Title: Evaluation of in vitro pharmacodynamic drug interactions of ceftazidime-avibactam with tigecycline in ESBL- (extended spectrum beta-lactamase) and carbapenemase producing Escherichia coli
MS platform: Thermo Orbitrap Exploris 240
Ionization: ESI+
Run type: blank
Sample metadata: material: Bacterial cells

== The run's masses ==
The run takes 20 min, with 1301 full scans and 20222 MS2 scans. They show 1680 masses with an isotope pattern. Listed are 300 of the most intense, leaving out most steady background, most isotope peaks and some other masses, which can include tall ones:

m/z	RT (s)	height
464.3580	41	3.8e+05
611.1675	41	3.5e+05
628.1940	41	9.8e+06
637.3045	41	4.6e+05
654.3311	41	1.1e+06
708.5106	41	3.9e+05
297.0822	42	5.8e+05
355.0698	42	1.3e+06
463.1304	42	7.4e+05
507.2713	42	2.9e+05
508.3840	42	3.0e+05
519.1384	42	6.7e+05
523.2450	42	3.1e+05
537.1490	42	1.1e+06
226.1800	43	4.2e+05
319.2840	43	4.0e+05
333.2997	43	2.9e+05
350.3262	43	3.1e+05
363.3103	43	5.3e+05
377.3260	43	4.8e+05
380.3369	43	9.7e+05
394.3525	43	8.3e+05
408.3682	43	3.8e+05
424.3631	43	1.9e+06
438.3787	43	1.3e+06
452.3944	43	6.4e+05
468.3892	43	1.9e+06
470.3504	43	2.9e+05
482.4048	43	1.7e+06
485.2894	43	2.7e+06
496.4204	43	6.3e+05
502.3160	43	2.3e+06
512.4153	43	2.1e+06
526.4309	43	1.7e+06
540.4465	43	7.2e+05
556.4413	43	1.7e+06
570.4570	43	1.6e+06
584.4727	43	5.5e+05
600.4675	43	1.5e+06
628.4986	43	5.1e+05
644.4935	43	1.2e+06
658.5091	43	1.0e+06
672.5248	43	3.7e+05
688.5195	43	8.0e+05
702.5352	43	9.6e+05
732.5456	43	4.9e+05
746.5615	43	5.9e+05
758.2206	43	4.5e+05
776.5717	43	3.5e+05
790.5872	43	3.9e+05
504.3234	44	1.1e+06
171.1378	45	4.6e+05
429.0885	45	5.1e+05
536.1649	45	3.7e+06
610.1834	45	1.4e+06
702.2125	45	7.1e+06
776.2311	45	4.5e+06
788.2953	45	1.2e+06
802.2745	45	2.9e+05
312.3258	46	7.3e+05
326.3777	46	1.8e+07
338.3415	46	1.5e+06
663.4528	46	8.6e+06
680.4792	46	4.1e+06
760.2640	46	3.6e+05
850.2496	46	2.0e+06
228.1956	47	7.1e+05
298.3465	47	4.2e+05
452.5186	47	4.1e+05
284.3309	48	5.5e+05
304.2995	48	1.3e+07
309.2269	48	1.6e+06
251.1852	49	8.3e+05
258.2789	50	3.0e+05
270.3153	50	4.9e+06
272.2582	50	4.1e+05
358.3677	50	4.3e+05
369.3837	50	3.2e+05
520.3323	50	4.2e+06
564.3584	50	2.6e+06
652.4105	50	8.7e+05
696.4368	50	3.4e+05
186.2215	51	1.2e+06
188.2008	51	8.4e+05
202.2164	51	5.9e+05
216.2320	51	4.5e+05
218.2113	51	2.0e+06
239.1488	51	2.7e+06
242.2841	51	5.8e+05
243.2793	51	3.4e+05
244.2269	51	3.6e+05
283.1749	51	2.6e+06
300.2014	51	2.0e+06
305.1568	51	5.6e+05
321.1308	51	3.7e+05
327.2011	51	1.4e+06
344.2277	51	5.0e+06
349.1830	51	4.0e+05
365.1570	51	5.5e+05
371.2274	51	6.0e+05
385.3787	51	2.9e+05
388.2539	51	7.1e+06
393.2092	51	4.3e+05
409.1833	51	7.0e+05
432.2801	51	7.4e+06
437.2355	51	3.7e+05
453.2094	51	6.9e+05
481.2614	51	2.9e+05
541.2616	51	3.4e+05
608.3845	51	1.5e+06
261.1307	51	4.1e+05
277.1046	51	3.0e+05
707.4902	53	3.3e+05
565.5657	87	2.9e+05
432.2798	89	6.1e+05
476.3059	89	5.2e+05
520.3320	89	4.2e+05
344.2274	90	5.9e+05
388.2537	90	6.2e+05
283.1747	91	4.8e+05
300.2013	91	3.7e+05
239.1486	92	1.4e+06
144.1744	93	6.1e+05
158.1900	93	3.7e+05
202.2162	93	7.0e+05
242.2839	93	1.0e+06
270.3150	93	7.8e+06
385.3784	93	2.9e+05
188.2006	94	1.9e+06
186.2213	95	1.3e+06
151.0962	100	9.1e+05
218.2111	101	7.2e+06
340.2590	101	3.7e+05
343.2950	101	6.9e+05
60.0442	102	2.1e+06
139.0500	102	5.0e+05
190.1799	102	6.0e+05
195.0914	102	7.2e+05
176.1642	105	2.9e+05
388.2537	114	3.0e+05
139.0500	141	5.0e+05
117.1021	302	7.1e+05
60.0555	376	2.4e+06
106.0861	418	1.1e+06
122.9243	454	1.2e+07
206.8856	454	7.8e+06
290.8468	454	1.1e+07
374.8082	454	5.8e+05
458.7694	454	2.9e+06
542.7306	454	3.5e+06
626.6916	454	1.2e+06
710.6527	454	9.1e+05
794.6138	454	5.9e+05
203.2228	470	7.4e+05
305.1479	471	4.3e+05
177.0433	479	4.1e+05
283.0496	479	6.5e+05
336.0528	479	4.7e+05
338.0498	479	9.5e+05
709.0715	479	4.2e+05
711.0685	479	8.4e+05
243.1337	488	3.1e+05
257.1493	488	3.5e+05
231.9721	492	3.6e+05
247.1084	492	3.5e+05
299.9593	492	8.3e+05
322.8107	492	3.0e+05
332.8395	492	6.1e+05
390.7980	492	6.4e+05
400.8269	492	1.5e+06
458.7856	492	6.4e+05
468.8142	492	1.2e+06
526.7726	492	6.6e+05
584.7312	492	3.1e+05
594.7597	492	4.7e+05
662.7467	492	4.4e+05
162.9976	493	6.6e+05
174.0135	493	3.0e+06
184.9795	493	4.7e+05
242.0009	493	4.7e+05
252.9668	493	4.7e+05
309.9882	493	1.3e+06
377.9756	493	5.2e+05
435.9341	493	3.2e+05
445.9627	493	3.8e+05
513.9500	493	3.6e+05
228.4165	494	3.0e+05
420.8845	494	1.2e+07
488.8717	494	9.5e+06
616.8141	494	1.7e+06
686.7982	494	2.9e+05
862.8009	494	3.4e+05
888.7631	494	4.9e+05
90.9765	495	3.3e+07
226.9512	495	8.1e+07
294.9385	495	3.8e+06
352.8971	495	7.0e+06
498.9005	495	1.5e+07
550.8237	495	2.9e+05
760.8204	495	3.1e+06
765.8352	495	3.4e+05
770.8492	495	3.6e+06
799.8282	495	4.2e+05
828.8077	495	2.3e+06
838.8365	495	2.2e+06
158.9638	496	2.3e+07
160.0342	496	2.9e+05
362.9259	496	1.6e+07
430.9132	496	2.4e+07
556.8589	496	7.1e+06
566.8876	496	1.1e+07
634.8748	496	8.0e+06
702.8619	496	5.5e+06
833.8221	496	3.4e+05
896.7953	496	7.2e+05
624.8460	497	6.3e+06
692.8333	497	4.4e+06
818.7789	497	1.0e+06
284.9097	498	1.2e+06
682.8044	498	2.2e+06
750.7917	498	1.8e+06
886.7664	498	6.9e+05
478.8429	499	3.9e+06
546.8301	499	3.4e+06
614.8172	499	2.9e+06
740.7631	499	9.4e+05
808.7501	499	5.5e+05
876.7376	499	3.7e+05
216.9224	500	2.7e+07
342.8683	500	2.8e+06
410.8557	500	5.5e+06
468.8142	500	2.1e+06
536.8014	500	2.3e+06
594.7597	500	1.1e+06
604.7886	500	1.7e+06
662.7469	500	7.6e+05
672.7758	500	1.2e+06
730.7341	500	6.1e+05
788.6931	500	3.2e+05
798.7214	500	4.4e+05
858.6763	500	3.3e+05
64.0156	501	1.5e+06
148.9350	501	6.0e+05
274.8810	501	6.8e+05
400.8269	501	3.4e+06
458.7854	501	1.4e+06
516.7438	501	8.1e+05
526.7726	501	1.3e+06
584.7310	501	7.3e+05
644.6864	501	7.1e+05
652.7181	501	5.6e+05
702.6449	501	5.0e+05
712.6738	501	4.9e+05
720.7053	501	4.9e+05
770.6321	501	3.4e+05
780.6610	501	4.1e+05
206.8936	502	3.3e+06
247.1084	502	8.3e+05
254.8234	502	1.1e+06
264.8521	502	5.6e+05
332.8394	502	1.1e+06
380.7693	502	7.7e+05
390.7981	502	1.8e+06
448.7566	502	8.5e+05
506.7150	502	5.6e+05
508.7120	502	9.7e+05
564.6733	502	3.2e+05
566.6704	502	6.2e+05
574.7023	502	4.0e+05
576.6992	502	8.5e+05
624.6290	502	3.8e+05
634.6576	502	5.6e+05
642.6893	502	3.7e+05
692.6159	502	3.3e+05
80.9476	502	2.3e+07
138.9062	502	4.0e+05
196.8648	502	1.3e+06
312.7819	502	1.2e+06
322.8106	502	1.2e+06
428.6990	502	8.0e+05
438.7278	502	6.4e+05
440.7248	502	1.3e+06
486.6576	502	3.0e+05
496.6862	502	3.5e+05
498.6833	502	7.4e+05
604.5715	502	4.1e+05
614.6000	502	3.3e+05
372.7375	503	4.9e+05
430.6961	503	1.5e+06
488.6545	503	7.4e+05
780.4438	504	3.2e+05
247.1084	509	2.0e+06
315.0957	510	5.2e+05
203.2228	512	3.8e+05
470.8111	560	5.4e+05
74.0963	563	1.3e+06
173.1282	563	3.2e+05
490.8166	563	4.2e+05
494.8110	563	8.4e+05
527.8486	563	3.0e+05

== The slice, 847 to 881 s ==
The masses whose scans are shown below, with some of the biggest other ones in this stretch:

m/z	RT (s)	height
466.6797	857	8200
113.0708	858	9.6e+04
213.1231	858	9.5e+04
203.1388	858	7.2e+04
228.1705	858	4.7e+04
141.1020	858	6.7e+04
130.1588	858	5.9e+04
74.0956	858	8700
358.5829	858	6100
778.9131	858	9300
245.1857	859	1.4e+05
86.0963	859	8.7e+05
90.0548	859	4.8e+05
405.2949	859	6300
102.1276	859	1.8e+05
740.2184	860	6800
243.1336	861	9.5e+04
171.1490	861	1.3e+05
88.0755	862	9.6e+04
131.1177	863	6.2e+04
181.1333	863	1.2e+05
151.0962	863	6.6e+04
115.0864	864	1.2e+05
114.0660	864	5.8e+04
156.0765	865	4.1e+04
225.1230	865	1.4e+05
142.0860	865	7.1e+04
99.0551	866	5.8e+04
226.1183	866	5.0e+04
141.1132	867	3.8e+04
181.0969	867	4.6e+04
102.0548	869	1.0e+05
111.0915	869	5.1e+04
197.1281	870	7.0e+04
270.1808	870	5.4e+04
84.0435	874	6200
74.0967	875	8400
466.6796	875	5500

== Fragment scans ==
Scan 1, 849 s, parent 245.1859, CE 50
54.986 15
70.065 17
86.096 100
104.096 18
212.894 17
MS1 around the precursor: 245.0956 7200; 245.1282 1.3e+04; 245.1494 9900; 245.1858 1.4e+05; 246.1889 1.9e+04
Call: Likely formula C12H24N2O3 ([M+H]+, ion C12H25N2O3+). Class: Carboxylic acids and derivatives.
Fragment ions: m/z 70.065 C4H8N+; m/z 86.096 C5H12N+
Ranked candidates for C12H24N2O3 [M+H]+: H-Leu-Ile-OH, CCC(C)C(NC(=O)C(N)CC(C)C)C(=O)O 18%; Leucylleucine, CC(C)CC(N)C(=O)NC(CC(C)C)C(=O)O 4%; none of these 78%

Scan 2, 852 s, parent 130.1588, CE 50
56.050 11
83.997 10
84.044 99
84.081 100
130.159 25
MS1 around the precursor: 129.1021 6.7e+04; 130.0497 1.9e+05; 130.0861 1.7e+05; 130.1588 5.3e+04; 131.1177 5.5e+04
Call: Ion formula probably C8H20N+. This spectrum alone may not be enough to confirm it. Some main peaks are unassigned, so the spectrum may be mixed. The spectrum may be mixed.

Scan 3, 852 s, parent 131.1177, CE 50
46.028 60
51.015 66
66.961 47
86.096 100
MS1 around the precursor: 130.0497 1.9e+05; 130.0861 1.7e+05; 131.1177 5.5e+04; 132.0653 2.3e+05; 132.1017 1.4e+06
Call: Ion formula C6H15N2O+; adduct and structure open.
Fragment ions: m/z 46.028 CH4NO+; m/z 86.096 C5H12N+
Ranked candidates for C6H14N2O [M+H]+: isoleucinamide, CCC(C)C(N)C(N)=O 9%; CC(C)CC(N)C(N)=O 6%; 2-(ethylamino)butanamide, CCNC(CC)C(N)=O 3%; none of these 82%

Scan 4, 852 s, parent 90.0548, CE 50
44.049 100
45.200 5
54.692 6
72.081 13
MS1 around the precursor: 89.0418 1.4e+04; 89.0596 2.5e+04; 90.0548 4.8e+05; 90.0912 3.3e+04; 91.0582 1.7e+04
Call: Tentatively Alanine, CC(N)C(=O)O (C3H7NO2, [M+H]+). Class: Carboxylic acids and derivatives.
Fragment ions: m/z 44.049 C2H6N+
Ranked candidates for C3H7NO2 [M+H]+: Alanine, CC(N)C(=O)O 51%; Sarcosine, CNCC(=O)O 13%; none of these 36%

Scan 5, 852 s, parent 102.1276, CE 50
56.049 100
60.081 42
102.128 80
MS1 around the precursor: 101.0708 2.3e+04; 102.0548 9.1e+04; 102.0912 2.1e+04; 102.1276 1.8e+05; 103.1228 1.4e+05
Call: Likely formula C6H15N ([M+H]+, ion C6H16N+).

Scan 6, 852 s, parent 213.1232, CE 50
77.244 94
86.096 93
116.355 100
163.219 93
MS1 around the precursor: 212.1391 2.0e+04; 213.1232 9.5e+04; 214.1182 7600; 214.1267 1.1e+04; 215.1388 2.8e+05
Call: Ion formula C10H17N2O3+; adduct and structure open. A better scan would help confirm this. Some main peaks are unassigned, so the spectrum may be mixed.

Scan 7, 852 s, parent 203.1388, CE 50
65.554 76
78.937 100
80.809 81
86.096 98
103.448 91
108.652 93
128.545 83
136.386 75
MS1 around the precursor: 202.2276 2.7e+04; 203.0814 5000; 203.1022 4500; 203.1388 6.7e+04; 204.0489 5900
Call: Ion formula C9H19N2O3+; adduct and structure open. A better scan would help confirm this. Some main peaks are unassigned, so the spectrum may be mixed.

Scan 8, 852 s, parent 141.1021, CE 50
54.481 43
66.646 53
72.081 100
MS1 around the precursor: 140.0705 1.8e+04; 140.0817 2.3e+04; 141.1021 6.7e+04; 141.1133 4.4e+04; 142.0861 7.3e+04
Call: Ion formula C7H13N2O+; adduct and structure open. A better scan would help confirm this. The spectrum may be mixed.
Fragment ions: m/z 72.081 C4H10N+

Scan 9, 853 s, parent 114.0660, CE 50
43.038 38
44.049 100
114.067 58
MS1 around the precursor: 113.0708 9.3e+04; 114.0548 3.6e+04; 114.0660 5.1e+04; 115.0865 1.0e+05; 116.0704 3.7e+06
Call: Ion formula C4H8N3O+; adduct and structure open.
Fragment ions: m/z 44.049 C2H6N+; m/z 114.067 C4H8N3O+ precursor
Ranked candidates for C4H7N3O [M+H]+: Creatinine, CN1CC(=O)NC1=N 13%; none of these 87%

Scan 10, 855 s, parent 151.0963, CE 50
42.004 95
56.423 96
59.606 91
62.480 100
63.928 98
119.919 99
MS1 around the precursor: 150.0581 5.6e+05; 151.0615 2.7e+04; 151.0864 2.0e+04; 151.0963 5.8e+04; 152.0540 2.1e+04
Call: Ion formula probably C6H15O4+. Some main peaks are unassigned, so the spectrum may be mixed. The spectrum may be mixed.

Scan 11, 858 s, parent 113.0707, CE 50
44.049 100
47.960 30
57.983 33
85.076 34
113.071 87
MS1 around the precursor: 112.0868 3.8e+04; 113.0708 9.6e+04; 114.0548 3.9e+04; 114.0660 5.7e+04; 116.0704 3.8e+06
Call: Ion formula C5H9N2O+; adduct and structure open.
Fragment ions: m/z 44.049 C2H6N+; m/z 85.076 C4H9N2+; m/z 113.071 C5H9N2O+ precursor

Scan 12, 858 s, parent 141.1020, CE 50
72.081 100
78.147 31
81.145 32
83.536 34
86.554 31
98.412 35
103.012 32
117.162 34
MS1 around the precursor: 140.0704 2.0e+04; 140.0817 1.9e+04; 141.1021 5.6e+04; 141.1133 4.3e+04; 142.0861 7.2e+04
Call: Ion formula C7H13N2O+; adduct and structure open. A better scan would help confirm this. Some main peaks are unassigned, so the spectrum may be mixed. The spectrum may be mixed.

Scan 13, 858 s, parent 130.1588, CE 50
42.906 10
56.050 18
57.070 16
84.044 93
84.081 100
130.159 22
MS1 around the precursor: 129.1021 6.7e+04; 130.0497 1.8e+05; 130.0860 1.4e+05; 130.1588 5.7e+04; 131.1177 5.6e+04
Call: Ion formula probably C8H20N+. This spectrum alone may not be enough to confirm it. Some main peaks are unassigned, so the spectrum may be mixed. The spectrum may be mixed.

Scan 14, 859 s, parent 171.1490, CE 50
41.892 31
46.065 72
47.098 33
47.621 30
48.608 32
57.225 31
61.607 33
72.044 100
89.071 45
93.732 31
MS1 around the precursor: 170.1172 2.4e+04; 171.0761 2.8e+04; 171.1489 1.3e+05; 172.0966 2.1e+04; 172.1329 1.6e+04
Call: Likely formula C9H18N2O ([M+H]+, ion C9H19N2O+). Some main peaks are unassigned, so the spectrum may be mixed.

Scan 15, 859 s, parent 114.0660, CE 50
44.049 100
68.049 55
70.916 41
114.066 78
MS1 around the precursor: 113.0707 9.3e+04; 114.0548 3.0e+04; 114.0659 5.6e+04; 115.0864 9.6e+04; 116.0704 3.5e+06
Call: Likely formula C4H7N3O ([M+H]+, ion C4H8N3O+). The spectrum may be mixed.
Fragment ions: m/z 44.049 C2H6N+; m/z 114.066 C4H8N3O+ precursor
Ranked candidates for C4H7N3O [M+H]+: Creatinine, CN1CC(=O)NC1=N 26%; none of these 74%

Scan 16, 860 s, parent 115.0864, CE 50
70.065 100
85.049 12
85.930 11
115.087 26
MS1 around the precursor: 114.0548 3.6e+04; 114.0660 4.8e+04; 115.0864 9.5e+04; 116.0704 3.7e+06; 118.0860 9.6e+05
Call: Likely formula C5H10N2O ([M+H]+, ion C5H11N2O+).
Fragment ions: m/z 70.065 C4H8N+; m/z 115.087 C5H11N2O+ precursor
Ranked candidates for C5H10N2O [M+H]+: prolinamide, NC(=O)C1CCCN1 25%; 3-aminopiperidin-2-one, NC1CCCNC1=O 4%; none of these 71%

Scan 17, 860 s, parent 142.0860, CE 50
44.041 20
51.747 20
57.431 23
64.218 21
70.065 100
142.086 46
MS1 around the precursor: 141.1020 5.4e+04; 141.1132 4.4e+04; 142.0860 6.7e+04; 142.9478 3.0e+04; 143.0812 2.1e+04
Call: Ion formula C7H12NO2+; adduct and structure open. A better scan would help confirm this.
Fragment ions: m/z 70.065 C4H8N+; m/z 142.086 C7H12NO2+ precursor

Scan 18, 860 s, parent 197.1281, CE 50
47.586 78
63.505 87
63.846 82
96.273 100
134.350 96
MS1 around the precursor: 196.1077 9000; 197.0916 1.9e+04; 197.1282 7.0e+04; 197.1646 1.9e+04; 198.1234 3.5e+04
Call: Ion formula C10H17N2O2+; adduct and structure open. A better scan would help confirm this. Some main peaks are unassigned, so the spectrum may be mixed.

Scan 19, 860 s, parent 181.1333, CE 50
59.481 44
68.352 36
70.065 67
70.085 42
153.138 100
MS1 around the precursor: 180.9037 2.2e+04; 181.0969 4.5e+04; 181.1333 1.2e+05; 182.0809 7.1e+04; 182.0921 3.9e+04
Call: Likely formula C10H16N2O ([M+H]+, ion C10H17N2O+).
Fragment ions: m/z 70.065 C4H8N+; m/z 153.138 C9H17N2+
Ranked candidates for C10H16N2O [M+H]+: Smipine, O=CN1CCCCC1C1=NCCC1 26%; 2-(3,4-dihydro-2H-pyrrol-4-yl)piperidine-1-carbaldehyde, O=CN1CCCCC1C1C=NCC1 4%; none of these 70%

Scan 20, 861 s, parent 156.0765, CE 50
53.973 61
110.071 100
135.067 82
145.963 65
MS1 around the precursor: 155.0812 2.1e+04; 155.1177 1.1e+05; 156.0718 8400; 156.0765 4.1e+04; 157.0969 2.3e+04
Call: Likely formula C6H9N3O2 ([M+H]+, ion C6H10N3O2+). Some main peaks are unassigned, so the spectrum may be mixed. The spectrum may be mixed.

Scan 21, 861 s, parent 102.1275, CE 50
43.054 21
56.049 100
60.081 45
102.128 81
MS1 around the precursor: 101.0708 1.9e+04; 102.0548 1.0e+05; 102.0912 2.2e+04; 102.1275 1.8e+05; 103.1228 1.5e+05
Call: Likely formula C6H15N ([M+H]+, ion C6H16N+).

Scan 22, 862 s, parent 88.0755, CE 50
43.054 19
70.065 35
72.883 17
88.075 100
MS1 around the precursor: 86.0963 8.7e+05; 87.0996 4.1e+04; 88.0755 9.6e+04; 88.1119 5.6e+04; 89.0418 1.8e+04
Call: Likely formula C4H9NO ([M+H]+, ion C4H10NO+).
Fragment ions: m/z 43.054 C3H7+; m/z 70.065 C4H8N+; m/z 88.075 C4H10NO+ precursor
Ranked candidates for C4H9NO [M+H]+: 2-(1-Aziridinyl)ethanol, OCCN1CC1 25%; 3-aminobut-3-en-2-ol, C=C(N)C(C)O 6%; (1-methylaziridin-2-yl)methanol, CN1CC1CO 4%; none of these 65%

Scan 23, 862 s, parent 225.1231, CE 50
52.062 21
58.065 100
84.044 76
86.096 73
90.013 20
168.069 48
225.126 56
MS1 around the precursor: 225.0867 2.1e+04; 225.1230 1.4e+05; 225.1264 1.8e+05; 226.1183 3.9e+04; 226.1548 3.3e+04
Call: No annotation. The spectrum may be mixed.

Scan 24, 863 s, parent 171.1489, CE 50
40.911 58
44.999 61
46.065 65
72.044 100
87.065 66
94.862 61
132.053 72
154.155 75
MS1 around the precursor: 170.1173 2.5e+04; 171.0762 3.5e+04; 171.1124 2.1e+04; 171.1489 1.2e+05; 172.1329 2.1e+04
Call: Ion formula C9H19N2O+; adduct and structure open. A better scan would help confirm this. Some main peaks are unassigned, so the spectrum may be mixed.

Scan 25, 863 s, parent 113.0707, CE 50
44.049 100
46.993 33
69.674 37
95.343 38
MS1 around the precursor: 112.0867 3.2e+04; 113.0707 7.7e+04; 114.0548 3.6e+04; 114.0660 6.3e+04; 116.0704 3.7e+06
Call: Ion formula C5H9N2O+; adduct and structure open. A better scan would help confirm this.

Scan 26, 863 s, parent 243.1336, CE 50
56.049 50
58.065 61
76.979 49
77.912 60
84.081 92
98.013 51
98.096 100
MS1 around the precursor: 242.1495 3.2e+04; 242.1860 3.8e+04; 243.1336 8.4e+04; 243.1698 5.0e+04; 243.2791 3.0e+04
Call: Ion formula probably C11H19N2O4+. The spectrum may be mixed.
Fragment ions: m/z 56.049 C3H6N+; m/z 58.065 C3H8N+; m/z 84.081 C5H10N+; m/z 98.096 C6H12N+

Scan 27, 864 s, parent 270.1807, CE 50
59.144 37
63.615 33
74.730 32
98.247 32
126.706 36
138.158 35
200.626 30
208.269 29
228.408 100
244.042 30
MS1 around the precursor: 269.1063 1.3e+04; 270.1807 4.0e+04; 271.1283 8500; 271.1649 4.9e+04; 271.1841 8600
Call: Ion formula C13H24N3O3+; adduct and structure open. A better scan would help confirm this. Some main peaks are unassigned, so the spectrum may be mixed.

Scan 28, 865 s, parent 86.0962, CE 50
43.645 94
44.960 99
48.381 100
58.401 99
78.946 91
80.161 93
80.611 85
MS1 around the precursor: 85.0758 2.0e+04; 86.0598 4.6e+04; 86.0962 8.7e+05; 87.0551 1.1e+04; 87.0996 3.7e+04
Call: Ion formula C5H12N+; adduct and structure open. A better scan would help confirm this. Some main peaks are unassigned, so the spectrum may be mixed.

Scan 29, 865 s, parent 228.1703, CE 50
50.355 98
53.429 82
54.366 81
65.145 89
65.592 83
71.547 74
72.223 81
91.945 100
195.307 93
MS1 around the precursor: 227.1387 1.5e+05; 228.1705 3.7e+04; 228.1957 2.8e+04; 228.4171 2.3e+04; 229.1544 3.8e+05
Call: Ion formula C11H22N3O2+; adduct and structure open. A better scan would help confirm this. Some main peaks are unassigned, so the spectrum may be mixed. The spectrum may be mixed.

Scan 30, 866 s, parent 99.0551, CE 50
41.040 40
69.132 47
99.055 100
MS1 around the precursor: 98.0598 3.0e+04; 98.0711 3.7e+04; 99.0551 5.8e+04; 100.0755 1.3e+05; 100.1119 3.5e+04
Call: Ion formula probably C4H7N2O+. Possibly formed in the source.

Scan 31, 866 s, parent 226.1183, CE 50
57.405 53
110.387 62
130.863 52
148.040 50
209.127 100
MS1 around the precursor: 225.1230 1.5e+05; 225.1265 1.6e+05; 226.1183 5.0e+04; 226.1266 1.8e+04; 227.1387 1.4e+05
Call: Ion formula C10H16N3O3+; adduct and structure open. Another ion of the same compound would help confirm this. Some main peaks are unassigned, so the spectrum may be mixed. The spectrum may be mixed.

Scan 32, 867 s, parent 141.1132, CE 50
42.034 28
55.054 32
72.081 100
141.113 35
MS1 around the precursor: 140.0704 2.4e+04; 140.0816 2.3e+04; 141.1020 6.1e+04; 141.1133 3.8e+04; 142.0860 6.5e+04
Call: Likely formula C6H12N4 ([M+H]+, ion C6H13N4+). The spectrum may be mixed.
Fragment ions: m/z 42.034 C2H4N+; m/z 55.054 C4H7+; m/z 72.081 C4H10N+; m/z 141.113 C6H13N4+ precursor

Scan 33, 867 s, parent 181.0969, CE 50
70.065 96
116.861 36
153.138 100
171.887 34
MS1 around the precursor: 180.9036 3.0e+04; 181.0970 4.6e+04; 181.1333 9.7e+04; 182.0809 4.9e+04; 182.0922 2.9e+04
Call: Ion formula probably C9H13N2O2+. A better scan would help confirm this. The spectrum may be mixed.

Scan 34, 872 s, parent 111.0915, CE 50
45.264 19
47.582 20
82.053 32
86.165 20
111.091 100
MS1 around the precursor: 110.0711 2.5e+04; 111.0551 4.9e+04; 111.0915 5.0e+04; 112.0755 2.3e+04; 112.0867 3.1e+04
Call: Ion formula probably C6H11N2+. Another ion of the same compound would help confirm this. The spectrum may be mixed.

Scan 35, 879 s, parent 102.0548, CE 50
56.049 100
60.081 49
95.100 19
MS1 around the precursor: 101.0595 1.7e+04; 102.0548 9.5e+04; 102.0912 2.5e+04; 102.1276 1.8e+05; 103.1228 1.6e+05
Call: Ion formula C4H8NO2+; adduct and structure open. Possibly formed in the source.
Fragment ions: m/z 56.049 C3H6N+

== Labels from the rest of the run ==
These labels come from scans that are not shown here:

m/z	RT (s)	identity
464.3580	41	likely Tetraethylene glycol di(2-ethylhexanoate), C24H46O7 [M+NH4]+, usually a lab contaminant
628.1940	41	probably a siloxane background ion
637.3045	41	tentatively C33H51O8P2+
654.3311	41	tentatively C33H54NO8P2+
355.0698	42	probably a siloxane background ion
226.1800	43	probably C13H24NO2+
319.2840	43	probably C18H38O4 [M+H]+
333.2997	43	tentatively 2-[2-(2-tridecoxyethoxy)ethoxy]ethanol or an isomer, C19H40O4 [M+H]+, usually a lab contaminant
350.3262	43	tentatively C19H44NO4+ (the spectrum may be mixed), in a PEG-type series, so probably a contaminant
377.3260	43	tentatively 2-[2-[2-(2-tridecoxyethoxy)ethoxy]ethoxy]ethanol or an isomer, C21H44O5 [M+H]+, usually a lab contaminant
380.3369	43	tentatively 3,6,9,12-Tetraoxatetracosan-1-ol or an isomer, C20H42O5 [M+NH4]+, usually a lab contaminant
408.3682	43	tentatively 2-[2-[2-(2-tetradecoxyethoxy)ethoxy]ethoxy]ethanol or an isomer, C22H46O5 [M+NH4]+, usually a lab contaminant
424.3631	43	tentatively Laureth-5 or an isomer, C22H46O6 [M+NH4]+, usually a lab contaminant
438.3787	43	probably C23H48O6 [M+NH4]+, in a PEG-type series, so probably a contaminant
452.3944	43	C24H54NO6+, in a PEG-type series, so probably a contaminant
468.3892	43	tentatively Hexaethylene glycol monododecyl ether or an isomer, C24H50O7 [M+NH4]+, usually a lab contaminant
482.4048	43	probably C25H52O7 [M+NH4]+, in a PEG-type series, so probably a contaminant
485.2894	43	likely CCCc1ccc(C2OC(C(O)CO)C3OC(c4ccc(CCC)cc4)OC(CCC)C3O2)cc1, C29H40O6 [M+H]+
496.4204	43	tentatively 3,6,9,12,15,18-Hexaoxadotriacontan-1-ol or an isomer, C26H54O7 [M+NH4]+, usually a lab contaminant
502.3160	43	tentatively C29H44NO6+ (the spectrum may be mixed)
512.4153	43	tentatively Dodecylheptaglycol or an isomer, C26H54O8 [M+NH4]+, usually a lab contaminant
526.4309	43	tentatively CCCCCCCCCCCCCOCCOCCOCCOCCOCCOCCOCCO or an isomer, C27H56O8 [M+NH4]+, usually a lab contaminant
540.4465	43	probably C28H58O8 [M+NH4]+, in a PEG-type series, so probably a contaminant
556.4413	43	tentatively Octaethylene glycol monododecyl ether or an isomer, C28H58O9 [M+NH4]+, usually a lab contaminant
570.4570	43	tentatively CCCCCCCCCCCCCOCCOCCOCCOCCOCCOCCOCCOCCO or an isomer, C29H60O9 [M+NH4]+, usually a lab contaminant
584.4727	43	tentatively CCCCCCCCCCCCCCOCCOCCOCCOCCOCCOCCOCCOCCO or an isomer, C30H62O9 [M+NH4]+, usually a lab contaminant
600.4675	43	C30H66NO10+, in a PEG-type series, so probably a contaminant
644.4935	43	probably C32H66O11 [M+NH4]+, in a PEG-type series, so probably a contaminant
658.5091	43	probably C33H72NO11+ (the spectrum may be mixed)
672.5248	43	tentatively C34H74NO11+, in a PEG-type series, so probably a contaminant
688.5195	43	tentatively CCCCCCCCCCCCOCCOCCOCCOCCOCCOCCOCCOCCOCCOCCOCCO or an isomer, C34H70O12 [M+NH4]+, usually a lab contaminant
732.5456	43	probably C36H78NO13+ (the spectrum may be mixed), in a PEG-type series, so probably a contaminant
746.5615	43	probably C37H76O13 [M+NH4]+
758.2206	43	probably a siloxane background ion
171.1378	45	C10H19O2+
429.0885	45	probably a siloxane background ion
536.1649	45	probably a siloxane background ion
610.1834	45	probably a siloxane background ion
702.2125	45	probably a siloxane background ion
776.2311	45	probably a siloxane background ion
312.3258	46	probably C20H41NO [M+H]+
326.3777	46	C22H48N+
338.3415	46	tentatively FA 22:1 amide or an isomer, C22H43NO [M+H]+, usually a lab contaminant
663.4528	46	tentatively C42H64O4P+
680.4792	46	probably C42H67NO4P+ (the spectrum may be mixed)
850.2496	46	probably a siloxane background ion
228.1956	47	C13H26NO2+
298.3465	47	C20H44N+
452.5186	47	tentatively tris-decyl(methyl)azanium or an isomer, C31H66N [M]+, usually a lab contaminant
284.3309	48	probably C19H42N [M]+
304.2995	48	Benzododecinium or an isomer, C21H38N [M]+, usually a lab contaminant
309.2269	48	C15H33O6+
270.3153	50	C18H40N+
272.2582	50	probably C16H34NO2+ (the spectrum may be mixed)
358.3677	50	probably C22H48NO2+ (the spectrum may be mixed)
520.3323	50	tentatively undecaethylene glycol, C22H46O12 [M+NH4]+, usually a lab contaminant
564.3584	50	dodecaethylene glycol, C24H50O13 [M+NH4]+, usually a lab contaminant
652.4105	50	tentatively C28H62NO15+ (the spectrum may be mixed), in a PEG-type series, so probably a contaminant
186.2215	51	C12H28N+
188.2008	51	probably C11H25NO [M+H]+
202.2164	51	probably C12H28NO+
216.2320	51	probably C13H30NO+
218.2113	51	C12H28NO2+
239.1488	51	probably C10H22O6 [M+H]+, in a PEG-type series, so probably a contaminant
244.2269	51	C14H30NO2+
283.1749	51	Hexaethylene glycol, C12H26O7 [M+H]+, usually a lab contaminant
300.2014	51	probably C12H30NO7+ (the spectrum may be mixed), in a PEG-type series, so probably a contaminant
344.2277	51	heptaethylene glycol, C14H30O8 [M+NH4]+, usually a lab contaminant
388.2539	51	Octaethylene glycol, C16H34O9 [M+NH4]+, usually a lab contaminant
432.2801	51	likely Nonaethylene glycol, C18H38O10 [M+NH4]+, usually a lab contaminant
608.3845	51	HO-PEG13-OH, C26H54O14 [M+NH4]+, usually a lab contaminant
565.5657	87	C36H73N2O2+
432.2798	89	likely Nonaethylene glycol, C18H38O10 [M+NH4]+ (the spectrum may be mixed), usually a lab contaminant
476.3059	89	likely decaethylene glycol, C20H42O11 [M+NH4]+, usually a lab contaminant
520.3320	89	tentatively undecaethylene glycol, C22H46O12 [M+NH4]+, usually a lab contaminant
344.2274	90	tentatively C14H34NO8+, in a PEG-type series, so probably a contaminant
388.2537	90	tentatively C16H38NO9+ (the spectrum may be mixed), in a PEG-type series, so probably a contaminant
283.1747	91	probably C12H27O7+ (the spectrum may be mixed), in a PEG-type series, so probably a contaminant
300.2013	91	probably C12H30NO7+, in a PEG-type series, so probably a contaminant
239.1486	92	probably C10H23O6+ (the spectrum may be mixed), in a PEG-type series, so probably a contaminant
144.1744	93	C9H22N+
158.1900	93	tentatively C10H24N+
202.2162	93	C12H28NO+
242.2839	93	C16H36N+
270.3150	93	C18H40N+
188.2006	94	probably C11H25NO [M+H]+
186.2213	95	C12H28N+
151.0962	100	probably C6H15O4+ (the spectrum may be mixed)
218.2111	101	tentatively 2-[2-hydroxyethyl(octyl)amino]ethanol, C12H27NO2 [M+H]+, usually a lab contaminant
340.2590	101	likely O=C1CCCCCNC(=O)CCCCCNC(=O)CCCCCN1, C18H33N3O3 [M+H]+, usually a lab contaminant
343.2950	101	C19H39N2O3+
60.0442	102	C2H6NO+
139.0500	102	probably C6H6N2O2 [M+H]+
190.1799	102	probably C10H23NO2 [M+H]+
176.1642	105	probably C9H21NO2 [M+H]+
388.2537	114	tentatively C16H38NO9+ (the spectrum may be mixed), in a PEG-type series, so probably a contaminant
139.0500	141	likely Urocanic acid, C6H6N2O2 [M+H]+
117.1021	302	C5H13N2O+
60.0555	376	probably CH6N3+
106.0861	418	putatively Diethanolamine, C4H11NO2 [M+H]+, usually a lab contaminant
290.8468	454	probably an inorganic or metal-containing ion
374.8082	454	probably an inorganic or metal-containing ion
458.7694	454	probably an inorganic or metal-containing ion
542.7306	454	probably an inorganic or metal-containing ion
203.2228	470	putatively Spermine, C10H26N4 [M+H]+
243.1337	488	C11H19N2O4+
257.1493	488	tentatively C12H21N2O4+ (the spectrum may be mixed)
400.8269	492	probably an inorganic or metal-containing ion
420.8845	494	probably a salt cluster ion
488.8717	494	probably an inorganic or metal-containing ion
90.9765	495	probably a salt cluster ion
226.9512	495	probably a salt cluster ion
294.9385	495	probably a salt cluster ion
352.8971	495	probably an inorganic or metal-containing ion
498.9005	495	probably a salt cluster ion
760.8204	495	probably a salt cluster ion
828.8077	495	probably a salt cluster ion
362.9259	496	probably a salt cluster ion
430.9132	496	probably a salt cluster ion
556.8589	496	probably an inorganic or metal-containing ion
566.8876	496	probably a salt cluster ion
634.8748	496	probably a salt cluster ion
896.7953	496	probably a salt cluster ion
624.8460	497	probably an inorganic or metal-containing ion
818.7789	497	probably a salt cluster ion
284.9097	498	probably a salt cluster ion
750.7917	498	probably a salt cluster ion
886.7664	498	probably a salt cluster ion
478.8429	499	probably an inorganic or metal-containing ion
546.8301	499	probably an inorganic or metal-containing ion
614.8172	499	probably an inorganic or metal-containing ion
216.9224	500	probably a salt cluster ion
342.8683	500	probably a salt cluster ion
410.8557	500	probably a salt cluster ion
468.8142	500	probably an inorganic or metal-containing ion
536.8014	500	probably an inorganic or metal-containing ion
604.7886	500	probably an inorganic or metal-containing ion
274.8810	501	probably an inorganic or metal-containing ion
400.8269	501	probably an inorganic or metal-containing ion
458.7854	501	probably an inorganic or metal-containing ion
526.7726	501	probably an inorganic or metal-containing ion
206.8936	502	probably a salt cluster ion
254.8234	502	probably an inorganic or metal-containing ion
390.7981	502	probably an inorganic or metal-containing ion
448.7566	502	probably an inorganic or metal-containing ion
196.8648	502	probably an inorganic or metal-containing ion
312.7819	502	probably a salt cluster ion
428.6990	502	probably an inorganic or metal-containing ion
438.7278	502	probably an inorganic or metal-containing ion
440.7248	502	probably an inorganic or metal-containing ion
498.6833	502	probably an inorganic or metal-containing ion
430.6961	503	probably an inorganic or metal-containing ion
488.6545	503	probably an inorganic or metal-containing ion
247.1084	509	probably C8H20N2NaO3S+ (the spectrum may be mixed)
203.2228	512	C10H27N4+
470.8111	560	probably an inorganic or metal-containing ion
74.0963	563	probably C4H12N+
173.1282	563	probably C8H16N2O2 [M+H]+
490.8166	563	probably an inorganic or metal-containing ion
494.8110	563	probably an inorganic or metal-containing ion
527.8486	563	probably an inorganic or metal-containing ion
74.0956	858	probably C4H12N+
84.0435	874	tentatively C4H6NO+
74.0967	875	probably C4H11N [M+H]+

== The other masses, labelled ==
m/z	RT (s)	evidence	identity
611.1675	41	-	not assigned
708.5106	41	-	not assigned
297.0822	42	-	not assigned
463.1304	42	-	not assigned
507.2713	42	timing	probably [M+Na]+ of the molecule that gives 485.2894 (C29H40O6)
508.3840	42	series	likely an ethoxylated polymer, one of a series 44.026 Da apart in neutral mass
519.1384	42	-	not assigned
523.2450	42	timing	probably [M+K]+ of the molecule that gives 485.2894 (C29H40O6)
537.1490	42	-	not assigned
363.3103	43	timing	probably [M+H]+ of the molecule that gives 380.3369 (tentatively 3,6,9,12-Tetraoxatetracosan-1-ol or an isomer), usually a lab contaminant
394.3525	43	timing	probably [M+NH4]+ of the molecule that gives 377.3260 (C21H44O5), usually a lab contaminant
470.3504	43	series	likely an ethoxylated polymer, one of a series 44.026 Da apart in neutral mass
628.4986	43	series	likely an ethoxylated polymer, one of a series 44.026 Da apart in neutral mass
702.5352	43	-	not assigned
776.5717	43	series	likely an ethoxylated polymer, one of a series 44.026 Da apart in neutral mass
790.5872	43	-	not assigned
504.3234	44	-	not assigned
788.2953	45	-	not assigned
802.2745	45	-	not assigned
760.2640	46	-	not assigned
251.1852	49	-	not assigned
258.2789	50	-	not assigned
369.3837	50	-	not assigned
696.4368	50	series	likely an ethoxylated polymer, one of a series 44.026 Da apart in neutral mass
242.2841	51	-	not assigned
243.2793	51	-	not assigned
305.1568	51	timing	probably [M+Na]+ of the molecule that gives 283.1749 (Hexaethylene glycol), usually a lab contaminant
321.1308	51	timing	probably [M+K]+ of the molecule that gives 283.1749 (Hexaethylene glycol), usually a lab contaminant
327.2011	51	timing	probably [M+H]+ of the molecule that gives 344.2277 (heptaethylene glycol), usually a lab contaminant
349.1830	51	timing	probably [M+Na]+ of the molecule that gives 344.2277 (heptaethylene glycol), usually a lab contaminant
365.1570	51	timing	probably [M+K]+ of the molecule that gives 344.2277 (heptaethylene glycol), usually a lab contaminant
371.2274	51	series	likely an ethoxylated polymer, one of a series 44.026 Da apart in neutral mass
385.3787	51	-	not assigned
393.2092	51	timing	probably [M+Na]+ of the molecule that gives 388.2539 (Octaethylene glycol), usually a lab contaminant
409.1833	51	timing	probably [M+K]+ of the molecule that gives 388.2539 (Octaethylene glycol), usually a lab contaminant
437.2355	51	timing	probably [M+Na]+ of the molecule that gives 432.2801 (likely Nonaethylene glycol), usually a lab contaminant
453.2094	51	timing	probably [M+K]+ of the molecule that gives 432.2801 (likely Nonaethylene glycol), usually a lab contaminant
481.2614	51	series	likely an ethoxylated polymer, one of a series 44.026 Da apart in neutral mass
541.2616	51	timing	probably [M+K]+ of the molecule that gives 520.3323 (tentatively undecaethylene glycol), usually a lab contaminant
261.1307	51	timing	probably [M+Na]+ of the molecule that gives 239.1488 (C10H22O6), in a PEG-type series, so probably a contaminant
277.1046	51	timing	probably [M+K]+ of the molecule that gives 239.1488 (C10H22O6), in a PEG-type series, so probably a contaminant
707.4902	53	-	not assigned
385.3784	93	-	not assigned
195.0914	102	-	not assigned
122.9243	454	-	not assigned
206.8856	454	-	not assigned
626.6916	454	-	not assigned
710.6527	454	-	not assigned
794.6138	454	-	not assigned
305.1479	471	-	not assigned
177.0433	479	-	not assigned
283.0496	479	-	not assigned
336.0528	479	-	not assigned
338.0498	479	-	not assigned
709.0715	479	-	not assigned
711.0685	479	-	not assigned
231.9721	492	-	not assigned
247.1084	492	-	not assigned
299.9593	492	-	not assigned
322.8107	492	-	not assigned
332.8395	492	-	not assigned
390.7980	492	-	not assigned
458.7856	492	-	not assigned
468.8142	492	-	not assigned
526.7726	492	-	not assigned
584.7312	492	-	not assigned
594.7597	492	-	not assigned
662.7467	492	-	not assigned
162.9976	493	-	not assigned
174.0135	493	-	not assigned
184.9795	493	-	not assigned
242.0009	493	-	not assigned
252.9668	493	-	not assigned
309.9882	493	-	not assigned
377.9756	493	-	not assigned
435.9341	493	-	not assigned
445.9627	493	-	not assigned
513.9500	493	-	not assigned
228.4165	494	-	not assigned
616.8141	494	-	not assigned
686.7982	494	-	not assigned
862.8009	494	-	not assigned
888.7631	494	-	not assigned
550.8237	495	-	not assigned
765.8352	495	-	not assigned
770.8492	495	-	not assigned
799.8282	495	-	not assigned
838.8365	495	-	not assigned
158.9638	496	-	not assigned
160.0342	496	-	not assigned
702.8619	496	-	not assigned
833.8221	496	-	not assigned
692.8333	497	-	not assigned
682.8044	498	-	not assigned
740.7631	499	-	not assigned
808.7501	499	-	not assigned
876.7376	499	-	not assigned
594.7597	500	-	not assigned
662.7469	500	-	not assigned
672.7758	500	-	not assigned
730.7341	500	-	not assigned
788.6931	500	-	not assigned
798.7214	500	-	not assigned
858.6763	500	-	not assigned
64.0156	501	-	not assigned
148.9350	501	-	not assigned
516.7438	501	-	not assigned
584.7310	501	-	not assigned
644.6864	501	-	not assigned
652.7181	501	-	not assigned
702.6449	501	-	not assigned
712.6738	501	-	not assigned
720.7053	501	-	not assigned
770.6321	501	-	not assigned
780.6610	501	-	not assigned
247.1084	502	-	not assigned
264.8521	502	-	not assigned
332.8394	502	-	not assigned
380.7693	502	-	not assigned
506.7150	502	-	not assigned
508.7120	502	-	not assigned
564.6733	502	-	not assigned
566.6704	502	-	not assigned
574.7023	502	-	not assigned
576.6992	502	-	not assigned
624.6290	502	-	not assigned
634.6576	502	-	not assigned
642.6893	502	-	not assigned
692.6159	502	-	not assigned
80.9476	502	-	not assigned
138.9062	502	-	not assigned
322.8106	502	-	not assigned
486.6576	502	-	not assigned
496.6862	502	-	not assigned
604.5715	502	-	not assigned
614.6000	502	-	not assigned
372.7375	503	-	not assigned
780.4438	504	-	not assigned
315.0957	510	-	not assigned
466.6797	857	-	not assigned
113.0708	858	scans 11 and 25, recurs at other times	C5H9N2O+ (perhaps background, or a peak's tail)
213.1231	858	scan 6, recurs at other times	probably C10H17N2O3+ (the spectrum may be mixed) (perhaps background, or a peak's tail)
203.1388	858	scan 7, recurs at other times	probably C9H19N2O3+ (the spectrum may be mixed) (perhaps background, or a peak's tail)
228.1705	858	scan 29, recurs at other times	probably C11H22N3O2+ (the spectrum may be mixed) (perhaps background, or a peak's tail)
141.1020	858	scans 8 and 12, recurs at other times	probably C7H13N2O+ (the spectrum may be mixed) (perhaps background, or a peak's tail)
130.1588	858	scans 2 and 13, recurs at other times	tentatively C8H20N+ (the spectrum may be mixed) (perhaps background, or a peak's tail)
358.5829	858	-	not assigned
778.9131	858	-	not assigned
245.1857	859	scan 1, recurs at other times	probably C12H24N2O3 [M+H]+ (perhaps background, or a peak's tail)
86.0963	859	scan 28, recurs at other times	probably C5H12N+ (the spectrum may be mixed) (perhaps background, or a peak's tail)
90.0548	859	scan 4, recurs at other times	tentatively Alanine, C3H7NO2 [M+H]+ (perhaps background, or a peak's tail)
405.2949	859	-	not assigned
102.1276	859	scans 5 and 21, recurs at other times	probably C6H15N [M+H]+ (perhaps background, or a peak's tail)
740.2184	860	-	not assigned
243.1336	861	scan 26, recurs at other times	tentatively C11H19N2O4+ (the spectrum may be mixed) (perhaps background, or a peak's tail)
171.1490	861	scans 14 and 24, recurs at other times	probably C9H18N2O [M+H]+ (the spectrum may be mixed) (perhaps background, or a peak's tail)
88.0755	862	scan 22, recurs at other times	probably C4H9NO [M+H]+ (perhaps background, or a peak's tail)
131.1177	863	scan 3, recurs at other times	C6H15N2O+ (perhaps background, or a peak's tail)
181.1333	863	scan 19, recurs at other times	probably C10H16N2O [M+H]+ (perhaps background, or a peak's tail)
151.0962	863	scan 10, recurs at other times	tentatively C6H15O4+ (the spectrum may be mixed) (perhaps background, or a peak's tail)
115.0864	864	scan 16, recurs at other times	probably C5H10N2O [M+H]+ (perhaps background, or a peak's tail)
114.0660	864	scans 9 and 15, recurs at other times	probably C4H7N3O [M+H]+ (the spectrum may be mixed) (perhaps background, or a peak's tail)
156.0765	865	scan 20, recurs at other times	probably C6H9N3O2 [M+H]+ (the spectrum may be mixed) (perhaps background, or a peak's tail)
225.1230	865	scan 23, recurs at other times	not assigned (perhaps background, or a peak's tail)
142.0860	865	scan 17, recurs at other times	probably C7H12NO2+ (perhaps background, or a peak's tail)
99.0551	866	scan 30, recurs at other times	tentatively C4H7N2O+ (perhaps background, or a peak's tail)
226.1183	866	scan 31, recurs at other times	probably C10H16N3O3+ (the spectrum may be mixed) (perhaps background, or a peak's tail)
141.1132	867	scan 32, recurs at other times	probably C6H12N4 [M+H]+ (the spectrum may be mixed) (perhaps background, or a peak's tail)
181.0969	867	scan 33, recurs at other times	tentatively C9H13N2O2+ (the spectrum may be mixed) (perhaps background, or a peak's tail)
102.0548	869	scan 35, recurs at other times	C4H8NO2+ (perhaps background, or a peak's tail)
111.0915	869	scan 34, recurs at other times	tentatively C6H11N2+ (the spectrum may be mixed) (perhaps background, or a peak's tail)
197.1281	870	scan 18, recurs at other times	probably C10H17N2O2+ (the spectrum may be mixed) (perhaps background, or a peak's tail)
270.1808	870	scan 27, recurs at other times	probably C13H24N3O3+ (the spectrum may be mixed) (perhaps background, or a peak's tail)
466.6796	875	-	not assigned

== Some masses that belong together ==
- At 43 s, 3 masses probably come from one molecule, likely CCCc1ccc(C2OC(C(O)CO)C3OC(c4ccc(CCC)cc4)OC(CCC)C3O2)cc1 (C29H40O6): 485.2894 [M+H]+, 507.2713 [M+Na]+ and 523.2450 [M+K]+.
- At 43 s, 2 masses probably come from one molecule, tentatively 3,6,9,12-Tetraoxatetracosan-1-ol or an isomer (C20H42O5), usually a lab contaminant: 380.3369 [M+NH4]+ and 363.3103 [M+H]+.
- At 43 s, 2 masses probably come from one molecule, tentatively 2-[2-[2-(2-tridecoxyethoxy)ethoxy]ethoxy]ethanol or an isomer (C21H44O5), usually a lab contaminant: 377.3260 [M+H]+ and 394.3525 [M+NH4]+.
- At 50 s, 2 masses probably come from one molecule, tentatively undecaethylene glycol (C22H46O12), usually a lab contaminant: 520.3323 [M+NH4]+ and 541.2616 [M+K]+.
- At 51 s, 3 masses probably come from one molecule, likely Nonaethylene glycol (C18H38O10), usually a lab contaminant: 432.2801 [M+NH4]+, 437.2355 [M+Na]+ and 453.2094 [M+K]+.
- At 51 s, 3 masses probably come from one molecule, Octaethylene glycol (C16H34O9), usually a lab contaminant: 388.2539 [M+NH4]+, 393.2092 [M+Na]+ and 409.1833 [M+K]+.
- At 51 s, 4 masses probably come from one molecule, heptaethylene glycol (C14H30O8), usually a lab contaminant: 344.2277 [M+NH4]+, 327.2011 [M+H]+, 349.1830 [M+Na]+ and 365.1570 [M+K]+.
- At 51 s, 3 masses probably come from one molecule, Hexaethylene glycol (C12H26O7), usually a lab contaminant: 283.1749 [M+H]+, 305.1568 [M+Na]+ and 321.1308 [M+K]+.
- At 51 s, 3 masses probably come from one molecule, C10H22O6, in a PEG-type series, so probably a contaminant: 239.1488 [M+H]+, 261.1307 [M+Na]+ and 277.1046 [M+K]+.